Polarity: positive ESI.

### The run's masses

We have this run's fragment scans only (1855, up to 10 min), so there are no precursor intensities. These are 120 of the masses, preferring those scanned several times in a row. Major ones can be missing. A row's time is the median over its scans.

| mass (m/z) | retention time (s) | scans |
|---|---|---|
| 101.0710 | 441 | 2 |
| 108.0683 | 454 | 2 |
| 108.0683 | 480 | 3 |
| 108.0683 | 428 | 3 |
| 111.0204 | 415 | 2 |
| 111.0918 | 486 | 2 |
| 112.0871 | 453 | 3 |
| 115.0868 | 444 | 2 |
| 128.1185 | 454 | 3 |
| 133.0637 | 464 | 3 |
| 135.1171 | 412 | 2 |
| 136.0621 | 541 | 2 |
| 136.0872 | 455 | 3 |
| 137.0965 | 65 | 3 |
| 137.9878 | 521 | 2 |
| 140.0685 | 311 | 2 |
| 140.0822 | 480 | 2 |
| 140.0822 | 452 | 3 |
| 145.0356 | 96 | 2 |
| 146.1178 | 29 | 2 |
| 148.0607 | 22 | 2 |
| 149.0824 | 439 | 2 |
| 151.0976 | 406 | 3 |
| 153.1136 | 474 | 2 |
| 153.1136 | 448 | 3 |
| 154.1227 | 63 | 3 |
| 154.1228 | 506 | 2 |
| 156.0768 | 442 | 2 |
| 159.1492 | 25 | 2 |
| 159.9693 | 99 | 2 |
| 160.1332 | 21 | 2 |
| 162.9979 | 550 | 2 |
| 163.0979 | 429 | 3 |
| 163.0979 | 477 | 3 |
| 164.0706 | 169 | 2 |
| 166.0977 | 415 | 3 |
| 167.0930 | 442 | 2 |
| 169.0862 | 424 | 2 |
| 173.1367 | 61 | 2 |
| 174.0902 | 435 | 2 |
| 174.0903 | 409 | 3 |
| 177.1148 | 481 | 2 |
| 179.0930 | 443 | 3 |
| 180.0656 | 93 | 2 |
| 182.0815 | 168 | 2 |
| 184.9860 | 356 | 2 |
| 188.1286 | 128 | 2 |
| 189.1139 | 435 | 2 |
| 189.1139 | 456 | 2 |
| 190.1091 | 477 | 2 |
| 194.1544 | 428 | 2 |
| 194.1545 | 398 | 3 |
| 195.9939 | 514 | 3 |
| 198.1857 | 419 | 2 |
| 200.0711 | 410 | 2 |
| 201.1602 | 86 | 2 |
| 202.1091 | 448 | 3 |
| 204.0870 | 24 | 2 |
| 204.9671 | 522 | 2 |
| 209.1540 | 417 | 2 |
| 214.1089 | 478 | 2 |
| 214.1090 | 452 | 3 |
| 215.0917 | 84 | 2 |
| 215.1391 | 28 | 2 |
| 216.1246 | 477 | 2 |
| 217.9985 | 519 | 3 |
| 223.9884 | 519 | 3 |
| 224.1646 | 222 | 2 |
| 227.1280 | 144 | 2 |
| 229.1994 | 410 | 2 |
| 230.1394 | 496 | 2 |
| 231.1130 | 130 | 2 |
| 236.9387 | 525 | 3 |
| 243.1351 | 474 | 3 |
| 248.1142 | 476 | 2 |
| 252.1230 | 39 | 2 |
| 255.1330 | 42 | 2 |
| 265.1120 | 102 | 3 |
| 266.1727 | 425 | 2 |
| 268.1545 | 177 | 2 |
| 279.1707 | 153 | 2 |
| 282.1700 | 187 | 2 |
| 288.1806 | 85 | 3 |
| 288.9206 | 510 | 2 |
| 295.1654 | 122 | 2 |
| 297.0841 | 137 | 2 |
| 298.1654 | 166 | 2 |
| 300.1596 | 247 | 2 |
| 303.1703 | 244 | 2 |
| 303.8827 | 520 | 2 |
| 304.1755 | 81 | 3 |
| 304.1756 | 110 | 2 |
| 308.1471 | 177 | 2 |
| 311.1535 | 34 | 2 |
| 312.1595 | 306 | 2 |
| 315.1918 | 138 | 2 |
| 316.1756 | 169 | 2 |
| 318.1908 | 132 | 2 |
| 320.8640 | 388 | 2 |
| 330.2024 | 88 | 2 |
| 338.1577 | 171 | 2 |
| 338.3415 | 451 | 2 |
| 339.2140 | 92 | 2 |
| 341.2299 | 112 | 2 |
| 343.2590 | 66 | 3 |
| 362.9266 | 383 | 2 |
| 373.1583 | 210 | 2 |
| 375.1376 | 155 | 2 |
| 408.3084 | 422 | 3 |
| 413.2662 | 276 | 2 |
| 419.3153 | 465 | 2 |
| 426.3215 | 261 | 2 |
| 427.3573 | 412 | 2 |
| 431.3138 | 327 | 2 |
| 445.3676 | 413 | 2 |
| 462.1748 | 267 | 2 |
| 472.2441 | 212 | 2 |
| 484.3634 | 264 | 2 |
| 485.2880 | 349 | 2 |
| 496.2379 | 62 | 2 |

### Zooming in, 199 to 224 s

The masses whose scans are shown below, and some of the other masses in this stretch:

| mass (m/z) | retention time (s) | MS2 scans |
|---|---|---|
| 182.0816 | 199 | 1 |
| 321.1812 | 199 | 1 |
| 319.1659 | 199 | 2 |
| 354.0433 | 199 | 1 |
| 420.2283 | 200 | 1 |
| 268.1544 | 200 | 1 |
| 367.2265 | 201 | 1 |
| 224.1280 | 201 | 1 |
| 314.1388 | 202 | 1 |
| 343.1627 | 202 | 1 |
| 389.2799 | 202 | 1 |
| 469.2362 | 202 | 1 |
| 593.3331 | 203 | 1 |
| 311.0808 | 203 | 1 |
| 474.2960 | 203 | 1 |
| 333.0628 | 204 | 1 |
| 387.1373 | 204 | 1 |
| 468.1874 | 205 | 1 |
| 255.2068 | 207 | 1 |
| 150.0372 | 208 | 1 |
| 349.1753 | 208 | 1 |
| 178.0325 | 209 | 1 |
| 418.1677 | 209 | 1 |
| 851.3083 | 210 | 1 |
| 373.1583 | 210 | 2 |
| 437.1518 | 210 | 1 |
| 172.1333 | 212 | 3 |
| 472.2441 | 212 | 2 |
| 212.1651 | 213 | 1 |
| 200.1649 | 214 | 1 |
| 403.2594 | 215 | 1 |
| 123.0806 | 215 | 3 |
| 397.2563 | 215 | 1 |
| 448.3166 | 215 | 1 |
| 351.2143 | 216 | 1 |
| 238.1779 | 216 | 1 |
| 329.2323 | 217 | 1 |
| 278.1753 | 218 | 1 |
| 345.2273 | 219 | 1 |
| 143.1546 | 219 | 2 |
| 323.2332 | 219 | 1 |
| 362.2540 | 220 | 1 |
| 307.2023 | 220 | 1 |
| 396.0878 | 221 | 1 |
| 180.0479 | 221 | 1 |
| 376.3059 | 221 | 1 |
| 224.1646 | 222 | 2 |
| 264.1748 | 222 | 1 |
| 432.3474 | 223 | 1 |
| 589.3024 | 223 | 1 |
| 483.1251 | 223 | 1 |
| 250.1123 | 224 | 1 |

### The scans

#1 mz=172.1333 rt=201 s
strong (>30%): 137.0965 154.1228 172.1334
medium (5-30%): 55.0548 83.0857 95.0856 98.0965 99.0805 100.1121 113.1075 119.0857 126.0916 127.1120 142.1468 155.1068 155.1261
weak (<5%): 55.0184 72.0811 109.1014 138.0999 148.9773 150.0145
Composition C9H18NO2+; not identified further. Estimated probability 1.00.
Assigned peaks:
- 172.1334 = C9H18NO2+ precursor
- 155.1068 = C9H15O2+
- 154.1228 = C9H16NO+
- 137.0965 = C9H13O+
- 127.1120 = C8H15O+
- 126.0916 = C7H12NO+
- 119.0857 = C9H11+
- 109.1014 = C8H13+
- 100.1121 = C6H14N+
- 99.0805 = C6H11O+
- 98.0965 = C6H12N+
- 95.0856 = C7H11+
- 83.0857 = C6H11+
- 72.0811 = C4H10N+
- 55.0548 = C4H7+

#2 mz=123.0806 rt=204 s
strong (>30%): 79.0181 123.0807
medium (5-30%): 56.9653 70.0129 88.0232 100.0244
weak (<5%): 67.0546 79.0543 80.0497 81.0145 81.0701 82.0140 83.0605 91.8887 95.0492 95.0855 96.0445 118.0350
Ion C8H11O+, likely [M+H]+ of C8H10O; structure open.

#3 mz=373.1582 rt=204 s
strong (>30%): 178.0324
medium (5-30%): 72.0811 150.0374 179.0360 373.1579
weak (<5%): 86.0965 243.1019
C20H24N2O3S, seen as [M+H]+. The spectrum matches Desacetyldiltiazem, COc1ccc(C2Sc3ccccc3N(CCN(C)C)C(=O)C2O)cc1 (MSI level 2). Compound class: Organoheterocyclic compounds / Benzothiazepines.
Assigned peaks:
- 373.1579 = C20H25N2O3S+ precursor
- 178.0324 = C9H8NOS+
- 150.0374 = C8H8NS+

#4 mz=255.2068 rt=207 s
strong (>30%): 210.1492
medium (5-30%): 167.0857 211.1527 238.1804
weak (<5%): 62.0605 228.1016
Ion formula probably C14H27N2O2+. Estimated probability 0.77.
Assigned peaks:
- 238.1804 = C14H24NO2+
- 210.1492 = C12H20NO2+
- 62.0605 = C2H8NO+

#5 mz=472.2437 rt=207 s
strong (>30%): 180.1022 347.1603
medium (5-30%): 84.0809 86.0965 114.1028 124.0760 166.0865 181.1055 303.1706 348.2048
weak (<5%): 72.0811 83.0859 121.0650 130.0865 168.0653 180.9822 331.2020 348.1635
Ion C25H34N3O6+, likely [M+H]+ of C25H33N3O6; structure open. This scan alone may not settle the call. Estimated probability 0.74.
Assigned peaks:
- 347.1603 = C18H23N2O5+
- 331.2020 = C19H27N2O3+
- 303.1706 = C17H23N2O3+
- 180.1022 = C10H14NO2+
- 166.0865 = C9H12NO2+
- 124.0760 = C7H10NO+
- 121.0650 = C8H9O+
- 114.1028 = C5H12N3+
- 86.0965 = C5H12N+
- 84.0809 = C5H10N+
- 83.0859 = C6H11+

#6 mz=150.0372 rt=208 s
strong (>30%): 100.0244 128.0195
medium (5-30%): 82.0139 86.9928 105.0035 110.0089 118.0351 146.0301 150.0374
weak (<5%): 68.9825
Probably not a sample metabolite as such: magnesium adduct ion, MgC3H10O5+. Estimated probability 0.53.

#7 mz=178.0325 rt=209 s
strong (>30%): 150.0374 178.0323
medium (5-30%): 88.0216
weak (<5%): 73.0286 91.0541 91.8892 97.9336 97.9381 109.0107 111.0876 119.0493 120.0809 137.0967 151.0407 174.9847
Precursor loses CO to 150.0374. Ranked ion formulas (unconfirmed): C9H8NOS+, score 0.78. Assuming C9H8NOS+: assigned product ions: 150.0374 C8H8NS+, 119.0493 C8H7O+, 109.0107 C6H5S+.

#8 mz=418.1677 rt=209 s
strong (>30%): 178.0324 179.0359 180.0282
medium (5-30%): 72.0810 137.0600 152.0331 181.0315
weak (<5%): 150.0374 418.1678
Low-mass fragments fit 137.0600 C8H9O2+, 72.0810 C4H10N+.

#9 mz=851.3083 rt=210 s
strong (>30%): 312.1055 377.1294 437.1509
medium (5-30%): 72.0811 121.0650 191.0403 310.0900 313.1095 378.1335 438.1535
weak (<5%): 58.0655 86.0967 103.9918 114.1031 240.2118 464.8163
Low-mass fragments fit 121.0650 C8H9O+, 72.0811 C4H10N+.

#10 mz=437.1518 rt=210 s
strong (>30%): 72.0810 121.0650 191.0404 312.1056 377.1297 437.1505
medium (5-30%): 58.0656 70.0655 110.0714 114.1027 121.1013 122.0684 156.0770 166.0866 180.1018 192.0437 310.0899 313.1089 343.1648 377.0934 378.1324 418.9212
[M+Na]+ of C22H26N2O4S. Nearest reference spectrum Diltiazem, COc1ccc(C2Sc3ccccc3N(CCN(C)C)C(=O)C2OC(C)=O)cc1; the fit is partial, so an isomer is as likely. Belongs to Organoheterocyclic compounds > Benzothiazepines.
Assigned peaks:
- 437.1505 = C22H26N2NaO4S+ precursor
- 377.1297 = C20H22N2NaO2S+
- 312.1056 = C18H18NO2S+
- 310.0899 = C18H16NO2S+
- 191.0404 = C10H9NOS+•
- 121.0650 = C8H9O+
- 72.0810 = C4H10N+
- 58.0656 = C3H8N+

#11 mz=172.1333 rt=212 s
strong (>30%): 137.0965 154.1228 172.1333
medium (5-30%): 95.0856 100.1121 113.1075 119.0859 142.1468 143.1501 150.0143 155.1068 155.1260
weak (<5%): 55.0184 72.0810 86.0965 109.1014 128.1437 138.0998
[M+H]+ of C9H17NO2. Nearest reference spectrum gabapentin, NCC1(CC(=O)O)CCCCC1; the fit is partial, so an isomer is as likely. Class: Organic acids and derivatives / Carboxylic acids and derivatives.
Assigned peaks:
- 172.1333 = C9H18NO2+ precursor
- 155.1068 = C9H15O2+
- 154.1228 = C9H16NO+
- 137.0965 = C9H13O+
- 119.0859 = C9H11+
- 109.1014 = C8H13+
- 95.0856 = C7H11+
- 55.0184 = C3H3O+

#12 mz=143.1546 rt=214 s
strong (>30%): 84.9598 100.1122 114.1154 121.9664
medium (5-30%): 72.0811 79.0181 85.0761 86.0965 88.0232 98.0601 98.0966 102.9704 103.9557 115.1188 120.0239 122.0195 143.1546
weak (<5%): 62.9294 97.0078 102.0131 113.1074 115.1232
Ion C8H19N2+, likely [M+H]+ of C8H18N2; structure open. Estimated probability 0.83.
Assigned peaks:
- 143.1546 = C8H19N2+ precursor
- 100.1122 = C6H14N+
- 98.0966 = C6H12N+
- 86.0965 = C5H12N+
- 85.0761 = C4H9N2+
- 72.0811 = C4H10N+

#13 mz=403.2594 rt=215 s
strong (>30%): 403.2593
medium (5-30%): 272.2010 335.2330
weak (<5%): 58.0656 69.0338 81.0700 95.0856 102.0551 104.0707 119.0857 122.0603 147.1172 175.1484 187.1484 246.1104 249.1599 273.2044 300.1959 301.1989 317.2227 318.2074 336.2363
[M+H]+ of C23H34N2O4; best candidate, uncertain: Mandelicacidbenzylester, CC(C)(NC(=O)C1CCC2C3CCC4NC(=O)C=CC4(C)C3CCC12C)C(=O)O. Estimated probability 0.57.
Assigned peaks:
- 403.2593 = C23H35N2O4+ precursor
- 335.2330 = C19H31N2O3+
- 318.2074 = C19H28NO3+
- 317.2227 = C19H29N2O2+
- 300.1959 = C19H26NO2+
- 272.2010 = C18H26NO+
- 249.1599 = C14H21N2O2+
- 175.1484 = C13H19+
- 122.0603 = C7H8NO+
- 104.0707 = C4H10NO2+
- 95.0856 = C7H11+
- 81.0700 = C6H9+
- 69.0338 = C4H5O+
- 58.0656 = C3H8N+
Candidates for C23H34N2O4 [M+H]+, with the chance of each:
- Mandelicacidbenzylester, CC(C)(NC(=O)C1CCC2C3CCC4NC(=O)C=CC4(C)C3CCC12C)C(=O)O: 0.57
- none of these: 0.43

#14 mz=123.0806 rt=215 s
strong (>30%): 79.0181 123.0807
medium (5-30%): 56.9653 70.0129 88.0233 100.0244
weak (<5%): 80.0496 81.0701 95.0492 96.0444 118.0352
Ion C8H11O+, likely [M+H]+ of C8H10O; structure open.

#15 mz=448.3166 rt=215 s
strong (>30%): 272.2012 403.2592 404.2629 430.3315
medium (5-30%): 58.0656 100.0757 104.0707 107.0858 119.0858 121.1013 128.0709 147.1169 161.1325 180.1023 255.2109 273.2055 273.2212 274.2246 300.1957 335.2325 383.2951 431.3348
Ion formula probably C25H42N3O4+. Estimated probability 0.76.
Assigned peaks:
- 403.2592 = C23H35N2O4+
- 335.2325 = C19H31N2O3+
- 300.1957 = C19H26NO2+
- 273.2212 = C19H29O+
- 272.2012 = C18H26NO+
- 255.2109 = C19H27+
- 180.1023 = C10H14NO2+
- 161.1325 = C12H17+
- 147.1169 = C11H15+
- 128.0709 = C6H10NO2+
- 121.1013 = C9H13+
- 119.0858 = C9H11+
- 107.0858 = C8H11+
- 104.0707 = C4H10NO2+
- 100.0757 = C5H10NO+
- 58.0656 = C3H8N+

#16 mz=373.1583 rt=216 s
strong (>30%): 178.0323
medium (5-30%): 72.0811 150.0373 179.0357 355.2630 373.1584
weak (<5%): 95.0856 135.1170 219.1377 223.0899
Formula C20H24N2O3S, ion [M+H]+. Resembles Desacetyldiltiazem (N1(CCN(C)C)C(=O)C(O)C(c2ccc(OC)cc2)Sc2ccccc21) but not peak for peak; possibly an isomer. Belongs to Organoheterocyclic compounds > Benzothiazepines.
Assigned peaks:
- 373.1584 = C20H25N2O3S+ precursor
- 223.0899 = C11H15N2OS+
- 178.0323 = C9H8NOS+
- 150.0373 = C8H8NS+

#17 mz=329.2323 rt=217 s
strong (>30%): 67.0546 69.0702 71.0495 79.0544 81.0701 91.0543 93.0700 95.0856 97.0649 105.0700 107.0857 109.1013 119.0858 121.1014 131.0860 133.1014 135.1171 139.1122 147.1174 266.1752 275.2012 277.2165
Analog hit: FA 18:2;O | [M+H]+ | delta +31.9898 | +O2. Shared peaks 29, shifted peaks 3. Likely C18H32O5, observed as [M+H]+. The formula is firmer than the structure.
Assigned peaks:
- 275.2012 = C18H27O2+
- 147.1174 = C11H15+
- 139.1122 = C9H15O+
- 135.1171 = C10H15+
- 133.1014 = C10H13+
- 131.0860 = C10H11+
- 121.1014 = C9H13+
- 119.0858 = C9H11+
- 109.1013 = C8H13+
- 107.0857 = C8H11+
- 105.0700 = C8H9+
- 97.0649 = C6H9O+
- 95.0856 = C7H11+
- 93.0700 = C7H9+
- 91.0543 = C7H7+
- 81.0701 = C6H9+
- 79.0544 = C6H7+
- 71.0495 = C4H7O+
- 69.0702 = C5H9+
- 67.0546 = C5H7+

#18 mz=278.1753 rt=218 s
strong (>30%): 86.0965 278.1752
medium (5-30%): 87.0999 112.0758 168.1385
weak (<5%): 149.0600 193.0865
Composition C16H24NO3+; not identified further. Estimated probability 1.00. Likely class: Piperidines.
Assigned peaks:
- 278.1752 = C16H24NO3+ precursor
- 193.0865 = C11H13O3+
- 168.1385 = C10H18NO+
- 149.0600 = C9H9O2+
- 112.0758 = C6H10NO+
- 86.0965 = C5H12N+

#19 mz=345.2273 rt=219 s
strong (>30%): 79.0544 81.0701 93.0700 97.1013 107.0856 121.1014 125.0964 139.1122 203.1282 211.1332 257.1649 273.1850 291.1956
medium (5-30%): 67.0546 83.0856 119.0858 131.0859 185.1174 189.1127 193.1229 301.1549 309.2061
Ion C18H33O6+, likely [M+H]+ of C18H32O6; structure open. Estimated probability 0.98.
Assigned peaks:
- 309.2061 = C18H29O4+
- 291.1956 = C18H27O3+
- 273.1850 = C18H25O2+
- 211.1332 = C12H19O3+
- 203.1282 = C10H19O4+
- 189.1127 = C9H17O4+
- 185.1174 = C10H17O3+
- 139.1122 = C9H15O+
- 131.0859 = C10H11+
- 125.0964 = C8H13O+
- 121.1014 = C9H13+
- 119.0858 = C9H11+
- 107.0856 = C8H11+
- 97.1013 = C7H13+
- 93.0700 = C7H9+
- 83.0856 = C6H11+
- 81.0701 = C6H9+
- 79.0544 = C6H7+
- 67.0546 = C5H7+
Candidates for C18H32O6 [M+H]+, with the chance of each:
- delta14-9-PhytoF, CCC(O)C=CC(O)C1CC(O)C(CCCCCCCC(=O)O)O1: 0.13
- FA 18:2+4O, CCC(O)C1CC(O)C(C=CC(O)CCCCCCCC(=O)O)O1: 0.08
- delta10-13-PhytoF, CCC1OC(C(O)C=CC(O)CCCCCCCC(=O)O)CC1O: 0.06
- delta14-10-PhytoF, CCC(O)C=CC1OC(C(O)CCCCCCCC(=O)O)CC1O: 0.04
- none of these: 0.69

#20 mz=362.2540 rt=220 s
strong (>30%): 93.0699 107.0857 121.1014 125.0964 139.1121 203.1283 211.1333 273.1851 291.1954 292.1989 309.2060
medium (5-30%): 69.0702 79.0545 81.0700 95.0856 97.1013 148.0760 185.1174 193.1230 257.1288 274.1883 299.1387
Elutes with scan 19, and the two masses fit one molecule, C18H32O6, as [M+H]+ there and [M+NH4]+ here. The ion is then C18H36NO6+.
Assigned peaks:
- 309.2060 = C18H29O4+
- 291.1954 = C18H27O3+
- 273.1851 = C18H25O2+
- 203.1283 = C10H19O4+
- 193.1230 = C12H17O2+
- 185.1174 = C10H17O3+
- 139.1121 = C9H15O+
- 125.0964 = C8H13O+
- 121.1014 = C9H13+
- 107.0857 = C8H11+
- 97.1013 = C7H13+
- 95.0856 = C7H11+
- 93.0699 = C7H9+
- 81.0700 = C6H9+
- 79.0545 = C6H7+
- 69.0702 = C5H9+

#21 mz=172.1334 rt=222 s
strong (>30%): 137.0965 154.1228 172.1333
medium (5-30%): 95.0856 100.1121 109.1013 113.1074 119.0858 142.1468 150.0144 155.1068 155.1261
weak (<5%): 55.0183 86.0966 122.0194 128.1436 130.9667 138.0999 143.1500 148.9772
C9H17NO2, [M+H]+: gabapentin or an isomer (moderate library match). NCC1(CC(=O)O)CCCCC1. (Organic acids and derivatives > Carboxylic acids and derivatives).
Assigned peaks:
- 172.1333 = C9H18NO2+ precursor
- 155.1068 = C9H15O2+
- 154.1228 = C9H16NO+
- 137.0965 = C9H13O+
- 119.0858 = C9H11+
- 109.1013 = C8H13+
- 95.0856 = C7H11+
- 55.0183 = C3H3O+

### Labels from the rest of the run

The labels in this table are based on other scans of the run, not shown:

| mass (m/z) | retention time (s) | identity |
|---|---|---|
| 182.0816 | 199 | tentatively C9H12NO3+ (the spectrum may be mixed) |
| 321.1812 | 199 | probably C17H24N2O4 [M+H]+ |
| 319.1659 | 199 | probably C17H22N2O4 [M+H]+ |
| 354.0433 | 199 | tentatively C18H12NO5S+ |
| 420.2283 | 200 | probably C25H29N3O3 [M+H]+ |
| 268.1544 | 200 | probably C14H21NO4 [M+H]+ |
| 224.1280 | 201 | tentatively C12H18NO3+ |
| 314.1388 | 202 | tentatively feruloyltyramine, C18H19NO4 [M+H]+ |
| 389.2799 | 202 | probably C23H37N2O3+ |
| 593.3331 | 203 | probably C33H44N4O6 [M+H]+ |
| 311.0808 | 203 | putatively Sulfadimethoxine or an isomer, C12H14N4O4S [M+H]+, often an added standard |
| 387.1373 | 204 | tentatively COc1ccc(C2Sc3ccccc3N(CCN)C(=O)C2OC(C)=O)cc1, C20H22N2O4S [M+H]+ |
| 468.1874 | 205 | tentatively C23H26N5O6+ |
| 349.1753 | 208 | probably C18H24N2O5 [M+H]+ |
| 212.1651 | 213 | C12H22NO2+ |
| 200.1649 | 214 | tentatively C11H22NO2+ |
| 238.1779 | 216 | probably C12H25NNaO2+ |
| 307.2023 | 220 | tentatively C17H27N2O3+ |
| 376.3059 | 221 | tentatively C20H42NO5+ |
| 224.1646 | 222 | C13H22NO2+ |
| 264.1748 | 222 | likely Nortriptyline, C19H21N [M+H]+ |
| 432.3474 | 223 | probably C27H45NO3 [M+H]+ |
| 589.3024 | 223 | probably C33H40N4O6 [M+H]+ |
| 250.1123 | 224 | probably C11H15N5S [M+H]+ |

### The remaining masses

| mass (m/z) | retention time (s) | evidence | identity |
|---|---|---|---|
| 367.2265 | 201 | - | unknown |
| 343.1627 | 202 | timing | probably [M+Na]+ of the molecule that gives 321.1812 (C17H24N2O4) |
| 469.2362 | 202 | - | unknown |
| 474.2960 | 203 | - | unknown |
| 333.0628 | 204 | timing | probably [M+Na]+ of the molecule that gives 311.0808 (putatively Sulfadimethoxine or an isomer), often an added standard |
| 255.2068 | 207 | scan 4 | tentatively C14H27N2O2+ |
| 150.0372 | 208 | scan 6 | probably a magnesium adduct ion |
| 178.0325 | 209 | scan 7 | unknown |
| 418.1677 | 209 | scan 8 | unknown |
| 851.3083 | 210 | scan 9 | unknown |
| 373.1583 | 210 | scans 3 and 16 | putatively Desacetyldiltiazem, C20H24N2O3S [M+H]+ |
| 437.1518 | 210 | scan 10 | tentatively Diltiazem or an isomer, C22H26N2O4S [M+Na]+ |
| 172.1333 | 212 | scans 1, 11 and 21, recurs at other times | tentatively gabapentin or an isomer, C9H17NO2 [M+H]+ (perhaps background, or a peak's tail) |
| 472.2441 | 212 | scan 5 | probably C25H33N3O6 [M+H]+ |
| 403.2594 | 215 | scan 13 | tentatively Mandelicacidbenzylester, C23H34N2O4 [M+H]+ |
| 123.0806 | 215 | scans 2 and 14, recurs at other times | probably C8H10O [M+H]+ (perhaps background, or a peak's tail) |
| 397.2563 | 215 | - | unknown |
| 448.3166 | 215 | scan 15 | tentatively C25H42N3O4+ |
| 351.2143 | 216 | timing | probably [M+Na]+ of the molecule that gives 329.2323 (C18H32O5) |
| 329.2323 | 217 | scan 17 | probably C18H32O5 [M+H]+ |
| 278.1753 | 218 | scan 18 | C16H24NO3+ |
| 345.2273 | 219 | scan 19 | probably C18H32O6 [M+H]+ |
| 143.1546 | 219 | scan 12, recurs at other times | probably C8H18N2 [M+H]+ (perhaps background, or a peak's tail) |
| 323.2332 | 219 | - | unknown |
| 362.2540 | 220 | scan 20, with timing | probably [M+NH4]+ of the molecule that gives 345.2273 (C18H32O6) |
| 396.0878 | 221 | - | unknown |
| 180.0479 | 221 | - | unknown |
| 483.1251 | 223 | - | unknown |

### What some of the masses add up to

- At 199 s, 2 masses probably come from one molecule, C17H24N2O4: 321.1812 [M+H]+ and 343.1627 [M+Na]+.
- At 203 s, 2 masses probably come from one molecule, putatively Sulfadimethoxine or an isomer (C12H14N4O4S), often an added standard: 311.0808 [M+H]+ and 333.0628 [M+Na]+.
- At 217 s, 2 masses probably come from one molecule, C18H32O5: 329.2323 [M+H]+ and 351.2143 [M+Na]+.
- At 219 s, 2 masses probably come from one molecule, C18H32O6: 345.2273 [M+H]+ and 362.2540 [M+NH4]+.